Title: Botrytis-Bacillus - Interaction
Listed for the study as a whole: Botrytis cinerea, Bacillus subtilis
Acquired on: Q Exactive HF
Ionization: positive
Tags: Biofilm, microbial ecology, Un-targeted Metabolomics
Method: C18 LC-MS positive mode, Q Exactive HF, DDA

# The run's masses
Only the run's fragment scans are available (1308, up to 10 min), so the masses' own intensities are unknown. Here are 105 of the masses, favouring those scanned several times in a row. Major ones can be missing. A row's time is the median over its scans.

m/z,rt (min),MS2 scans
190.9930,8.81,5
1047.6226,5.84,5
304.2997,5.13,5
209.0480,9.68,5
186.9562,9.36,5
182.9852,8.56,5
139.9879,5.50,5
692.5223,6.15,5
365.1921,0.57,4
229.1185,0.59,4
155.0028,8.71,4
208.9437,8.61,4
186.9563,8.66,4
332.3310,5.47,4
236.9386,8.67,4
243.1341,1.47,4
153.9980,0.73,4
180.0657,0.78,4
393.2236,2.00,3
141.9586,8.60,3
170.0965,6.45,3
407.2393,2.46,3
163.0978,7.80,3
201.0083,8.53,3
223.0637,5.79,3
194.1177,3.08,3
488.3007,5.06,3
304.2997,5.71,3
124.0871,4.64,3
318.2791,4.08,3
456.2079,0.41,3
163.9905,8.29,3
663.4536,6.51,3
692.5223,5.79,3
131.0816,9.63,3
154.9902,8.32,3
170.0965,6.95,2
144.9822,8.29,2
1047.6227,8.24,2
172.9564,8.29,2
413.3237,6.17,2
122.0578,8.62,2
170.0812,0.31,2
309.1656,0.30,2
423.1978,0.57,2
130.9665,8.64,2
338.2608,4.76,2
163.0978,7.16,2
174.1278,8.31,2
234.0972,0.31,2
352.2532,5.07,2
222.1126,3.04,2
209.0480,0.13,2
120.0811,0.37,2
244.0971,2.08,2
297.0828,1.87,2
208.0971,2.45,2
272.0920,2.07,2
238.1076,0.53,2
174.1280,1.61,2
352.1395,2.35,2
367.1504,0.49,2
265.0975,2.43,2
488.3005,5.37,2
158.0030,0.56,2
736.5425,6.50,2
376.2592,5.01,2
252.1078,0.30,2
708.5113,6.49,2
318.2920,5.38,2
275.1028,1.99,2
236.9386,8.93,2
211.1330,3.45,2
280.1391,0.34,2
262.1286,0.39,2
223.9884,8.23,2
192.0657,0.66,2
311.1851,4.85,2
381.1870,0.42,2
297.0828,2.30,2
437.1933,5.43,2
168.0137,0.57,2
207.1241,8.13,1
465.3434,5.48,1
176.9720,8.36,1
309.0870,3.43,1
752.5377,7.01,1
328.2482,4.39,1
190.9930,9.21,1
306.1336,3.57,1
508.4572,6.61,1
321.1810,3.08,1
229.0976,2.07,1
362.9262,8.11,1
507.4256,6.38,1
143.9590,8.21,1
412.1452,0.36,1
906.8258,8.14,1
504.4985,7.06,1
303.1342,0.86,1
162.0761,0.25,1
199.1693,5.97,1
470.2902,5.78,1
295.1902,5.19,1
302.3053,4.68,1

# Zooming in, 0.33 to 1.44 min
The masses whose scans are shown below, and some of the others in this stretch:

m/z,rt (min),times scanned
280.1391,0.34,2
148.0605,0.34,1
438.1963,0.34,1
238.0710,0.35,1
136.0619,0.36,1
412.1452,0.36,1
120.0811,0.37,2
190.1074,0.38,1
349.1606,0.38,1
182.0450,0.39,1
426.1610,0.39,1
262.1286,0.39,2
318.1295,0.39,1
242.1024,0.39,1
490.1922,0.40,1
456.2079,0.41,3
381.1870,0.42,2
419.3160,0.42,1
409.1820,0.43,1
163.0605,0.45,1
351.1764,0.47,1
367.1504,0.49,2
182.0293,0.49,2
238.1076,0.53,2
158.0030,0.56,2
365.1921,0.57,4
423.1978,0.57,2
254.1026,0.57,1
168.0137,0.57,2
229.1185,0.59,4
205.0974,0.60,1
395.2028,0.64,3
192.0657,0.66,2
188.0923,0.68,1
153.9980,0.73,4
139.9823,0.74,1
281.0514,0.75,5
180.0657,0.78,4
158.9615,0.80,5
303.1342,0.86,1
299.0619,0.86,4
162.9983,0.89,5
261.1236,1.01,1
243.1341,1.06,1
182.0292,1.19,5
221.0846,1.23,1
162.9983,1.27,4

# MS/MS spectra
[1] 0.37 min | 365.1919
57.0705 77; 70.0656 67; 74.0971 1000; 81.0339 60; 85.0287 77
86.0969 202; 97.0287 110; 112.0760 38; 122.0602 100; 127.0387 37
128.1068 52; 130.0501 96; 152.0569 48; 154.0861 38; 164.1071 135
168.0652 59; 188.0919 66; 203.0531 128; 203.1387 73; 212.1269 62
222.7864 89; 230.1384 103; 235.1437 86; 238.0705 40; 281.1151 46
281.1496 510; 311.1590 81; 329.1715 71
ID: C15H29N2O8+; most likely C15H28N2O8 as [M+H]+. No structure assigned. (p = 0.87). Likely class: Carboxylic acids and derivatives. A better scan would help confirm this.
Fragment ions:
  57.0705 C4H9+
  70.0656 C4H8N+
  74.0971 C4H12N+
  81.0339 C5H5O+
  85.0287 C4H5O2+
  86.0969 C5H12N+
  97.0287 C5H5O2+
  122.0602 C7H8NO+
  128.1068 C7H14NO+
  130.0501 C5H8NO3+
  164.1071 C10H14NO+
  168.0652 C8H10NO3+
  188.0919 C8H14NO4+ (C7H15NO4 lost)
  203.1387 C9H19N2O3+ (C6H10O5 lost)
  230.1384 C11H20NO4+ (C4H9NO4 lost)
  281.1496 C14H21N2O4+
  329.1715 C15H25N2O6+ (2 H2O lost)

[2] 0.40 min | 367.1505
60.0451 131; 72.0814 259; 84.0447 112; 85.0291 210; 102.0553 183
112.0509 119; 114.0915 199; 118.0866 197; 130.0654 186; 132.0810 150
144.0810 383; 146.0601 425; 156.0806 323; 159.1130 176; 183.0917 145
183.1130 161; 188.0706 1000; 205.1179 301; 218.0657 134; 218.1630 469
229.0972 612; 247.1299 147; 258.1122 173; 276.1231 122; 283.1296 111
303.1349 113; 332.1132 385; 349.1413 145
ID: Likely 1-beta-D-Glucopyranosyl-L-tryptophan, NC(Cc1cn(C2OC(CO)C(O)C(O)C2O)c2ccccc12)C(=O)O or a close isomer (C17H22N2O7, [M+H]+). (p = 0.81).
Fragment ions:
  60.0451 C2H6NO+
  72.0814 C4H10N+
  84.0447 C4H6NO+
  85.0291 C4H5O2+
  102.0553 C4H8NO2+
  114.0915 C6H12NO+
  118.0866 C5H12NO2+
  130.0654 C9H8N+
  132.0810 C9H10N+
  144.0810 C10H10N+
  146.0601 C9H8NO+
  156.0806 C11H10N+
  159.1130 C7H15N2O2+
  183.0917 C12H11N2+ (C5H12O7 lost)
  183.1130 C9H15N2O2+ (C8H8O5 lost)
  188.0706 C11H10NO2+ (C6H13NO5 lost)
  205.1179 C8H17N2O4+ (C9H6O3 lost)
  218.0657 C8H12NO6+ (C9H11NO lost)
  229.0972 C13H13N2O2+ (C4H10O5 lost)
  247.1299 C10H19N2O5+ (C7H4O2 lost)
  258.1122 C15H16NO3+ (C2H7NO4 lost)
  276.1231 C15H18NO4+ (C2H5NO3 lost)
  283.1296 C13H19N2O5+ (C4H4O2 lost)
  303.1349 C16H19N2O4+ (CH2O2 + H2O lost)
  332.1132 C17H18NO6+ (H2O + NH3 lost)
  349.1413 C17H21N2O6+ (H2O lost)

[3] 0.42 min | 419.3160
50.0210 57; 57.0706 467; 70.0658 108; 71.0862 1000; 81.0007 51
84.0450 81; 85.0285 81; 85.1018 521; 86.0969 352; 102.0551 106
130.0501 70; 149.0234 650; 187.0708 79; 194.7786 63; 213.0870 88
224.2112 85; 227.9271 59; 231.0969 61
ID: Fragments with one fitting formula: 149.0234 C8H5O3+, 130.0501 C5H8NO3+, 102.0551 C4H8NO2+, 86.0969 C5H12N+, 85.1018 C6H13+, 85.0285 C4H5O2+, 84.0450 C4H6NO+, 71.0862 C5H11+. Formula: undetermined. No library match.

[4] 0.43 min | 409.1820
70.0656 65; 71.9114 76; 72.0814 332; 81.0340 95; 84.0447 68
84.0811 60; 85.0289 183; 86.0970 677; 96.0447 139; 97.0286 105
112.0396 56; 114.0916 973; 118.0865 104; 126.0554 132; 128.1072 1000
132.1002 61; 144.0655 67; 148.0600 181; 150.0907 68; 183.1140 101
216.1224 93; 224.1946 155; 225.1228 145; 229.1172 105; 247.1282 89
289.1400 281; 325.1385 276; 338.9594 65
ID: Best ion formula, uncertain: C16H29N2O10+. (p = 0.70).
Fragment ions:
  70.0656 C4H8N+
  72.0814 C4H10N+
  81.0340 C5H5O+
  84.0447 C4H6NO+
  84.0811 C5H10N+
  85.0289 C4H5O2+
  86.0970 C5H12N+
  96.0447 C5H6NO+
  97.0286 C5H5O2+
  112.0396 C5H6NO2+
  114.0916 C6H12NO+
  118.0865 C5H12NO2+
  126.0554 C6H8NO2+
  128.1072 C7H14NO+
  144.0655 C6H10NO3+
  148.0600 C5H10NO4+
  183.1140 C9H15N2O2+
  289.1400 C12H21N2O6+ (C4H8O4 lost)
Chance of each structure for C16H28N2O10 [M+H]+:
  N-(1-deoxyfructos-1-yl)-isoleucyl-aspartate, CCC(C)C(NCC1(O)OCC(O)C(O)C1O)C(=O)NC(CC(=O)O)C(=O)O: 20%
  N-(1-deoxyfructos-1-yl)-valyl-glutamate, CC(C)C(NCC1(O)OCC(O)C(O)C1O)C(=O)NC(CCC(=O)O)C(=O)O: 13%
  not listed: 67%

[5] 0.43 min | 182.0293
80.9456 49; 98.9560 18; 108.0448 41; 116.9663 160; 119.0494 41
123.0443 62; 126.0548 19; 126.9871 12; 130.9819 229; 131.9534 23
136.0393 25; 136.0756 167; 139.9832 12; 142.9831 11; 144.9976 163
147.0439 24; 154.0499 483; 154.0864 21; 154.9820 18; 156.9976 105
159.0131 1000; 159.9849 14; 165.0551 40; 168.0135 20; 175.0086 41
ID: Likely inorganic or metal-containing ion. A better scan would help confirm this. (p = 0.78)

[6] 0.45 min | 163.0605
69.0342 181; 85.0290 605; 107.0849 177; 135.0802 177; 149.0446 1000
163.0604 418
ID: Best ion formula, uncertain: C6H11O5+. (p = 0.77).
Fragment ions:
  69.0342 C4H5O+ (C2H6O4 lost)
  85.0290 C4H5O2+ (C2H6O3 lost)
  149.0446 C5H9O5+ (CH2 lost)
  163.0604 precursor

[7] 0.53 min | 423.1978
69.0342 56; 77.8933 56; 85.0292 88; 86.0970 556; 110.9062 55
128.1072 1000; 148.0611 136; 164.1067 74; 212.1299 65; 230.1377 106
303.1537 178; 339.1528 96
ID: [M+H]+ of C17H30N2O10; a weak lead is N-Fructosyl isoleucylglutamate, CCC(C)C(NCC1(O)OCC(O)C(O)C1O)C(=O)NC(CCC(=O)O)C(=O)O or something close to it. (p = 0.51). Likely class: Carboxylic acids and derivatives. A better scan would help confirm this.
Fragment ions:
  69.0342 C4H5O+
  85.0292 C4H5O2+
  86.0970 C5H12N+
  128.1072 C7H14NO+
  148.0611 C5H10NO4+
  164.1067 C10H14NO+
Chance of each structure for C17H30N2O10 [M+H]+:
  N-Fructosyl isoleucylglutamate, CCC(C)C(NCC1(O)OCC(O)C(O)C1O)C(=O)NC(CCC(=O)O)C(=O)O: 12%
  not listed: 88%

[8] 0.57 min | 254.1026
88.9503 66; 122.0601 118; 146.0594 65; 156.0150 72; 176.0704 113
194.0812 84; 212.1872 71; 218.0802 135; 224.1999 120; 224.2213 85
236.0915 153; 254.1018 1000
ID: Composition C12H16NO5+; not identified further. A better scan would help confirm this.

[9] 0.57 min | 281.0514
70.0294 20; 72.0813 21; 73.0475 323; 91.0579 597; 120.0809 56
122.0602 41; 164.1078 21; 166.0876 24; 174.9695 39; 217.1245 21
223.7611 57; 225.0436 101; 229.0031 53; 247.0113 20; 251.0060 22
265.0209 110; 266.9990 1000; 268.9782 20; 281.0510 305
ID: Likely siloxane background ion. (p = 0.95)

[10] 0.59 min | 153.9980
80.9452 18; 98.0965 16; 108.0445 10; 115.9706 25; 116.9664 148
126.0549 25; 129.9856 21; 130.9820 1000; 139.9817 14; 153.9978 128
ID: Likely inorganic or metal-containing ion. (p = 0.80)

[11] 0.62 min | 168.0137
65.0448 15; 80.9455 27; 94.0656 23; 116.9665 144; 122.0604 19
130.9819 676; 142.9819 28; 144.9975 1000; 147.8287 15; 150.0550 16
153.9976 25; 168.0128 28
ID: Likely inorganic or metal-containing ion. A better scan would help confirm this. (p = 0.78)

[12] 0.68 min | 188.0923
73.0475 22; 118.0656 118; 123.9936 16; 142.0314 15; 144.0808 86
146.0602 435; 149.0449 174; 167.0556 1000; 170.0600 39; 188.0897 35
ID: Likely siloxane background ion. (p = 0.95)

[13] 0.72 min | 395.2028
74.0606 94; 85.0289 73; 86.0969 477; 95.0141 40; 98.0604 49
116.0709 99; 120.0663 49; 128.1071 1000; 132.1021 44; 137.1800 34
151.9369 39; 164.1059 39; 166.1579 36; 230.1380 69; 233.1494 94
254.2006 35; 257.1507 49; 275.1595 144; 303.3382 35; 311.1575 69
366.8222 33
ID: Fragments with one fitting formula: 128.1071 C7H14NO+, 116.0709 C5H10NO2+, 86.0969 C5H12N+, 85.0289 C4H5O2+, 74.0606 C3H8NO+. Candidate ion formulas, none certain: C16H31N2O9+, score 0.31. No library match.

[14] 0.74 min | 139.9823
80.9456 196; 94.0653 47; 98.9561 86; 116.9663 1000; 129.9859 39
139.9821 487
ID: Likely inorganic or metal-containing ion. (p = 0.65)

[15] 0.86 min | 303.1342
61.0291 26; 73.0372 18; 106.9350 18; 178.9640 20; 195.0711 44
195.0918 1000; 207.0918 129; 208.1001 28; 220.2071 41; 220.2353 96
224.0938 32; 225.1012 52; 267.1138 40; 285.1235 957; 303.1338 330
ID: [M+H]+ of C16H18N2O4; best candidate, uncertain: Aspergillspin B, OCC(O)C(O)CC(O)c1nccc2c1[nH]c1ccccc12. (p = 0.54).
Fragment ions:
  195.0918 C13H11N2+ (C3H8O4 lost)
  207.0918 C14H11N2+
  267.1138 C16H15N2O2+ (2 H2O lost)
  285.1235 C16H17N2O3+ (H2O lost)
  303.1338 precursor
Chance of each structure for C16H18N2O4 [M+H]+:
  Aspergillspin B, OCC(O)C(O)CC(O)c1nccc2c1[nH]c1ccccc12: 54%
  not listed: 46%

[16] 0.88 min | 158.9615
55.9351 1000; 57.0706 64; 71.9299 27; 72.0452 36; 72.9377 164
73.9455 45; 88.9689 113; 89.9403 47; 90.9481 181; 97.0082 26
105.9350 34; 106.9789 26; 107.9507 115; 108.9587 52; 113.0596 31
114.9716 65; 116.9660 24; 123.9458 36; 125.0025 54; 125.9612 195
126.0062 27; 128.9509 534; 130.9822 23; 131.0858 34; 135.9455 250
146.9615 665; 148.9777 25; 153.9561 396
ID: Likely salt cluster ion. (p = 0.80)

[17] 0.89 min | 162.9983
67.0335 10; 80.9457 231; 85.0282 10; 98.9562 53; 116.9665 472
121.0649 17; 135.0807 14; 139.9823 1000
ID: Likely inorganic or metal-containing ion. (p = 0.80)

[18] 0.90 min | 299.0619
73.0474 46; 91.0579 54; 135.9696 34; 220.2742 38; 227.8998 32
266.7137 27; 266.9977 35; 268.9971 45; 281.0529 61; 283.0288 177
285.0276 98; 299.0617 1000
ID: Likely metal adduct ion. (p = 0.52)

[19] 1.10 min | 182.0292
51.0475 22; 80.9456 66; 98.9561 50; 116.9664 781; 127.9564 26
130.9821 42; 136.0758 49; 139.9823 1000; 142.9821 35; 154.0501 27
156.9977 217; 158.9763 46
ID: Likely inorganic or metal-containing ion. (p = 0.80)

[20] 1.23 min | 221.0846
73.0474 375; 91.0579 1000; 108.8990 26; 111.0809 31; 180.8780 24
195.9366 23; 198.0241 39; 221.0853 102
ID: Likely metal adduct ion. A better scan would help confirm this. (p = 0.95)

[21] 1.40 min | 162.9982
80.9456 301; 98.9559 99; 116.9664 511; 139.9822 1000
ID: Likely inorganic or metal-containing ion. (p = 0.80)

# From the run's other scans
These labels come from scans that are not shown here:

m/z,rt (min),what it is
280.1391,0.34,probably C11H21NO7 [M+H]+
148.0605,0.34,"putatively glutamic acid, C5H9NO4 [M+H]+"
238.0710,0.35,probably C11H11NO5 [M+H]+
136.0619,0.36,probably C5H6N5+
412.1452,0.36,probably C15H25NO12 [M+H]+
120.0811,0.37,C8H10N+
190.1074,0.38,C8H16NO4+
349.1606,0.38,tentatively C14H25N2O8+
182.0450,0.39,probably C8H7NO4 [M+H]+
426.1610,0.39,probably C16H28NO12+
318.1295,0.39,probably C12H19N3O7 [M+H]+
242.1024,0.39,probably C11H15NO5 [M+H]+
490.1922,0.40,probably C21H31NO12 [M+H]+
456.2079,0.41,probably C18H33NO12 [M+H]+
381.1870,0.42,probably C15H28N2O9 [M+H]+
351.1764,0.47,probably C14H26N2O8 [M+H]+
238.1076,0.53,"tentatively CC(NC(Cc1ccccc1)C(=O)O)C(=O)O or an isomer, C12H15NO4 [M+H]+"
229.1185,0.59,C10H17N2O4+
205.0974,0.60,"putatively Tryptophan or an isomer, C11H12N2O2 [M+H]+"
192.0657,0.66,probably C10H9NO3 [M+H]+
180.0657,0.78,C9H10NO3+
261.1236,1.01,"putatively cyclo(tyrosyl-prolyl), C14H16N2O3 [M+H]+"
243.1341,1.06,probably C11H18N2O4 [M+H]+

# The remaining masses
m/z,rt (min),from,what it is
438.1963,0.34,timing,probably [M+H-H2O]+ of the molecule that gives 456.2079 (C18H33NO12)
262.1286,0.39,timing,probably [M+H-H2O]+ of the molecule that gives 280.1391 (C11H21NO7)
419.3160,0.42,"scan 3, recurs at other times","unknown (perhaps background, or a peak's tail)"
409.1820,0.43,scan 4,tentatively C16H29N2O10+
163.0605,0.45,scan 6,tentatively C6H11O5+
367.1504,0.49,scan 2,"likely 1-beta-D-Glucopyranosyl-L-tryptophan or an isomer, C17H22N2O7 [M+H]+"
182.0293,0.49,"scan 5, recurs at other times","probably an inorganic or metal-containing ion (perhaps background, or a peak's tail)"
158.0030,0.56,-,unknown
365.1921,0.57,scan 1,probably C15H28N2O8 [M+H]+
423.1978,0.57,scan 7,"tentatively N-Fructosyl isoleucylglutamate or an isomer, C17H30N2O10 [M+H]+"
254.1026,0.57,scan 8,probably C12H16NO5+
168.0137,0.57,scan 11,probably an inorganic or metal-containing ion
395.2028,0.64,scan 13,unknown
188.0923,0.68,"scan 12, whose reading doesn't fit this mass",unknown
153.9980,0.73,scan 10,probably an inorganic or metal-containing ion
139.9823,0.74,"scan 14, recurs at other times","probably an inorganic or metal-containing ion (perhaps background, or a peak's tail)"
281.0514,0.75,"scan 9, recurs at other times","probably a siloxane background ion (perhaps background, or a peak's tail)"
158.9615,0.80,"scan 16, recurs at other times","probably a salt cluster ion (perhaps background, or a peak's tail)"
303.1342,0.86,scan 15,"tentatively Aspergillspin B, C16H18N2O4 [M+H]+"
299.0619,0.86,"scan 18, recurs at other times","probably a metal adduct ion (perhaps background, or a peak's tail)"
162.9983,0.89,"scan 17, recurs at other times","probably an inorganic or metal-containing ion (perhaps background, or a peak's tail)"
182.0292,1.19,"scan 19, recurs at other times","probably an inorganic or metal-containing ion (perhaps background, or a peak's tail)"
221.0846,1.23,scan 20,probably a metal adduct ion
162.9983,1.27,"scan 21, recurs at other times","probably an inorganic or metal-containing ion (perhaps background, or a peak's tail)"

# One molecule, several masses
- At 0.34 min, 2 masses probably come from one molecule, C11H21NO7: 280.1391 [M+H]+ and 262.1286 [M+H-H2O]+.
- At 0.41 min, 2 masses probably come from one molecule, C18H33NO12: 456.2079 [M+H]+ and 438.1963 [M+H-H2O]+.